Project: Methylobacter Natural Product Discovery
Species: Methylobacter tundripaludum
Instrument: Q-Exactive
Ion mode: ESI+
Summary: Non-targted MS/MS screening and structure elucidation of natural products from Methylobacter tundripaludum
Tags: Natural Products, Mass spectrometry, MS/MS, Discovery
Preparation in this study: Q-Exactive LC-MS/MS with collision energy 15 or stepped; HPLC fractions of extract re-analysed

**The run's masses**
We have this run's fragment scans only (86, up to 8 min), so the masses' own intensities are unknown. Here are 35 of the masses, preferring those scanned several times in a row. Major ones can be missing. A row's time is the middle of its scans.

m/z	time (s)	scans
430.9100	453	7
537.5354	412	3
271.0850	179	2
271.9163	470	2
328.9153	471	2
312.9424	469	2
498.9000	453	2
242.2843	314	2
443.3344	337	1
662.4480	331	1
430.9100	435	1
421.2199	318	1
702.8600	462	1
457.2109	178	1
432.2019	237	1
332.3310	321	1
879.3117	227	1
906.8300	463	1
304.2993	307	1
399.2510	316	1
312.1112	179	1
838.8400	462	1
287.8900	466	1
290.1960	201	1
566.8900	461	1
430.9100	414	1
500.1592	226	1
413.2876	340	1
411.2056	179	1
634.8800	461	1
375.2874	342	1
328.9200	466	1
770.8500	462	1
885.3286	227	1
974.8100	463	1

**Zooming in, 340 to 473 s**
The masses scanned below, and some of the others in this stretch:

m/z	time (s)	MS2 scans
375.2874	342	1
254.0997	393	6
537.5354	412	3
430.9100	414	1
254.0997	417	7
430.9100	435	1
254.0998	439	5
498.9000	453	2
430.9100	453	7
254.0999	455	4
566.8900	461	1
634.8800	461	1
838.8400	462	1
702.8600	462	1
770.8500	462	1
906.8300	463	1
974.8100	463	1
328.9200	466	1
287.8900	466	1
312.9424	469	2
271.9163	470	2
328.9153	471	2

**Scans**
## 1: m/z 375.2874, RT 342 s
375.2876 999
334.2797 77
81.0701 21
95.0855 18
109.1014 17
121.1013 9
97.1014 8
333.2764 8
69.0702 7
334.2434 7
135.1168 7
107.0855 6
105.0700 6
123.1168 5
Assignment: Losses from the precursor: C2H2O to 333.2764. Low-mass fragments fit 121.1013 C9H13+, 109.1014 C8H13+, 97.1014 C7H13+, 95.0855 C7H11+, 81.0701 C6H9+. Formula: undetermined. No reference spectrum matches.

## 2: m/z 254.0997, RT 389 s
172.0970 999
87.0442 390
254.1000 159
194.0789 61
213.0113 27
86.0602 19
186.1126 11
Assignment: [M+Na]+ of C10H17NO5; best candidate, uncertain: 2-[acetyl(2-acetyloxyethyl)amino]ethyl acetate, CC(=O)OCCN(CCOC(C)=O)C(C)=O. (p = 0.65). Class: Carboxylic acids and derivatives.
Chance of each structure for C10H17NO5 [M+Na]+:
- 2-[acetyl(2-acetyloxyethyl)amino]ethyl acetate, CC(=O)OCCN(CCOC(C)=O)C(C)=O, p=65%
- something else, p=35%

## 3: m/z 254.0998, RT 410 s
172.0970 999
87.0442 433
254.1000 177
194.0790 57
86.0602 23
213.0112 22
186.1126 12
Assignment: [M+Na]+ of C10H17NO5; best candidate, uncertain: 2-[acetyl(2-acetyloxyethyl)amino]ethyl acetate, CC(=O)OCCN(CCOC(C)=O)C(C)=O. (p = 0.65). Class: Carboxylic acids and derivatives.
Chance of each structure for C10H17NO5 [M+Na]+:
- 2-[acetyl(2-acetyloxyethyl)amino]ethyl acetate, CC(=O)OCCN(CCOC(C)=O)C(C)=O, p=65%
- something else, p=35%

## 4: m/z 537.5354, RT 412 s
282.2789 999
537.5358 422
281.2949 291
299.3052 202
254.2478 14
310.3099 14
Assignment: [M+H]+ of C34H68N2O2; probably N-[2-(hexadecanoylamino)ethyl]hexadecanamide, CCCCCCCCCCCCCCCC(=O)NCCNC(=O)CCCCCCCCCCCCCCC or a near isomer. (p = 0.73) Class: Fatty Acyls.

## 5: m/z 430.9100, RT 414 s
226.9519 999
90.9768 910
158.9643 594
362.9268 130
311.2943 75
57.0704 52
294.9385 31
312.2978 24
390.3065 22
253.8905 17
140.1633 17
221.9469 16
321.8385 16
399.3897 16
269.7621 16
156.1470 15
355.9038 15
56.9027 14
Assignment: Reads as salt cluster ion. (p = 0.80)

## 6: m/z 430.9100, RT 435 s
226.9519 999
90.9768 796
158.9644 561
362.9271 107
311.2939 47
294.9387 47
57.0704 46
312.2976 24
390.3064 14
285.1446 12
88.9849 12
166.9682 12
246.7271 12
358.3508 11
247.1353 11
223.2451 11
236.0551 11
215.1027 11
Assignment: Reads as salt cluster ion. (p = 0.80)

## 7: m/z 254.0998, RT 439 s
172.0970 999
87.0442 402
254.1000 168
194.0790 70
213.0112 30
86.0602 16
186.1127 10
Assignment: [M+Na]+ of C10H17NO5; best candidate, uncertain: 2-[acetyl(2-acetyloxyethyl)amino]ethyl acetate, CC(=O)OCCN(CCOC(C)=O)C(C)=O. (p = 0.65). Class: Carboxylic acids and derivatives.
Chance of each structure for C10H17NO5 [M+Na]+:
- 2-[acetyl(2-acetyloxyethyl)amino]ethyl acetate, CC(=O)OCCN(CCOC(C)=O)C(C)=O, p=65%
- something else, p=35%

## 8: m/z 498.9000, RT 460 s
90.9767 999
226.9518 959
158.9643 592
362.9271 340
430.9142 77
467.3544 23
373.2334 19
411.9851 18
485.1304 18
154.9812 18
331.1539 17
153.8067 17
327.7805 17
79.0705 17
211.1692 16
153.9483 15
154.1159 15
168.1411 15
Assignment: Reads as salt cluster ion. (p = 0.80)

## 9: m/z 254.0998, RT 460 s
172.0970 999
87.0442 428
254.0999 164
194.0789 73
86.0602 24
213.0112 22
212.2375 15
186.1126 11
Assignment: [M+Na]+ of C10H17NO5; best candidate, uncertain: 2-[acetyl(2-acetyloxyethyl)amino]ethyl acetate, CC(=O)OCCN(CCOC(C)=O)C(C)=O. (p = 0.65). Class: Carboxylic acids and derivatives.
Chance of each structure for C10H17NO5 [M+Na]+:
- 2-[acetyl(2-acetyloxyethyl)amino]ethyl acetate, CC(=O)OCCN(CCOC(C)=O)C(C)=O, p=65%
- something else, p=35%

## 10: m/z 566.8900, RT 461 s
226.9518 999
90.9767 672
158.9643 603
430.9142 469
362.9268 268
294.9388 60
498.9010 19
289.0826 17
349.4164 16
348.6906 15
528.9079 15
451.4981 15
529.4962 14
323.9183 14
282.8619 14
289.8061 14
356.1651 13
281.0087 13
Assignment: Reads as salt cluster ion. (p = 0.80)

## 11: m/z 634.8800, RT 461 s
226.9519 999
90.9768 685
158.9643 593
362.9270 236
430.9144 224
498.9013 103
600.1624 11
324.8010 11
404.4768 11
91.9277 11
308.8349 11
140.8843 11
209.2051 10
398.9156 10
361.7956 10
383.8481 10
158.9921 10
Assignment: Reads as salt cluster ion. (p = 0.80)

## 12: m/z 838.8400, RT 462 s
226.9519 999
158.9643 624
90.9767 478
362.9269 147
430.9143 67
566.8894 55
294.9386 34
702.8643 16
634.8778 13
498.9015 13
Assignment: Reads as salt cluster ion. A better scan would help confirm this. (p = 0.91)

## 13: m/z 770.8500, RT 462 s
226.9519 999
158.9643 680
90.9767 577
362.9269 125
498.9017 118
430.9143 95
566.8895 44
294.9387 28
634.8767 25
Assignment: Reads as salt cluster ion. A better scan would help confirm this. (p = 0.88)

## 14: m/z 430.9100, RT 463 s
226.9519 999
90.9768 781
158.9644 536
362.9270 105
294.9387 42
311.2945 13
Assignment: Reads as salt cluster ion. (p = 0.80)

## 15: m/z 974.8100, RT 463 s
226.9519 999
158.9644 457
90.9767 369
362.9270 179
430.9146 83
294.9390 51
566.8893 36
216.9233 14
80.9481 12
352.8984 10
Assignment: Reads as salt cluster ion. (p = 0.88)

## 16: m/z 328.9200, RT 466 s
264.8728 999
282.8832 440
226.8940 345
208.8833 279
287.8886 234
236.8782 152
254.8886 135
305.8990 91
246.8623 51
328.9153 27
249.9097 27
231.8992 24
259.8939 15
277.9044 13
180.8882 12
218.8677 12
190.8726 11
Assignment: Reads as inorganic or metal-containing ion. (p = 0.80)

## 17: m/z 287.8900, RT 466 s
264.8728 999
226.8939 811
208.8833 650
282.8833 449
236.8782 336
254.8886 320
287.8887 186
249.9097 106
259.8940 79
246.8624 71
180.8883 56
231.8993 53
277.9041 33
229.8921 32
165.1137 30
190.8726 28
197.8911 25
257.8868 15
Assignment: Reads as inorganic or metal-containing ion. (p = 0.80)

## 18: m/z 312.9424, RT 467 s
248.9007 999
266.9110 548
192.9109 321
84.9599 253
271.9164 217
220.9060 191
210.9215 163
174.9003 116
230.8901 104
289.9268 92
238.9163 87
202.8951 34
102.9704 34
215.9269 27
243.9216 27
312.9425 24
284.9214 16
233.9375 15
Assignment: Reads as inorganic or metal-containing ion. (p = 0.80)

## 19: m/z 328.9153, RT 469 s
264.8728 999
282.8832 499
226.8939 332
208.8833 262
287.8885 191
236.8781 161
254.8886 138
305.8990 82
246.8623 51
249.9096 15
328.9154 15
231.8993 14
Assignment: Reads as inorganic or metal-containing ion. (p = 0.80)

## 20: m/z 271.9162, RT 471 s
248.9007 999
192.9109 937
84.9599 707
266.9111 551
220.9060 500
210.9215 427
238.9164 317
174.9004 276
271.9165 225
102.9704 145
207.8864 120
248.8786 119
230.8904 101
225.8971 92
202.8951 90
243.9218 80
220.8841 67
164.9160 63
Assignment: Reads as inorganic or metal-containing ion. (p = 0.80)

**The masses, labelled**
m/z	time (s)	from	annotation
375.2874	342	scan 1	unassigned
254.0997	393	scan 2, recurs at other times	tentatively 2-[acetyl(2-acetyloxyethyl)amino]ethyl acetate, C10H17NO5 [M+Na]+, usually a lab contaminant (perhaps background, or a peak's tail)
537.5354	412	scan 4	likely N-[2-(hexadecanoylamino)ethyl]hexadecanamide or an isomer, C34H68N2O2 [M+H]+, usually a lab contaminant
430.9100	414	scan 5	probably a salt cluster ion
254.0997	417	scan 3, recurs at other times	tentatively 2-[acetyl(2-acetyloxyethyl)amino]ethyl acetate, C10H17NO5 [M+Na]+, usually a lab contaminant (perhaps background, or a peak's tail)
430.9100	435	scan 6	probably a salt cluster ion
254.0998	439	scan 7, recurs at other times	tentatively 2-[acetyl(2-acetyloxyethyl)amino]ethyl acetate, C10H17NO5 [M+Na]+, usually a lab contaminant (perhaps background, or a peak's tail)
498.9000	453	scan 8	probably a salt cluster ion
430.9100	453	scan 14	probably a salt cluster ion
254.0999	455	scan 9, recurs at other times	tentatively 2-[acetyl(2-acetyloxyethyl)amino]ethyl acetate, C10H17NO5 [M+Na]+, usually a lab contaminant (perhaps background, or a peak's tail)
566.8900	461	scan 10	probably a salt cluster ion
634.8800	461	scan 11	probably a salt cluster ion
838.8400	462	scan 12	probably a salt cluster ion
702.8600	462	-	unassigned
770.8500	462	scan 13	probably a salt cluster ion
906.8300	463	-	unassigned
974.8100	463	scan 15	probably a salt cluster ion
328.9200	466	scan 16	probably an inorganic or metal-containing ion
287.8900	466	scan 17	probably an inorganic or metal-containing ion
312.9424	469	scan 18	probably an inorganic or metal-containing ion
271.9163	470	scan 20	probably an inorganic or metal-containing ion
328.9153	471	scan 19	probably an inorganic or metal-containing ion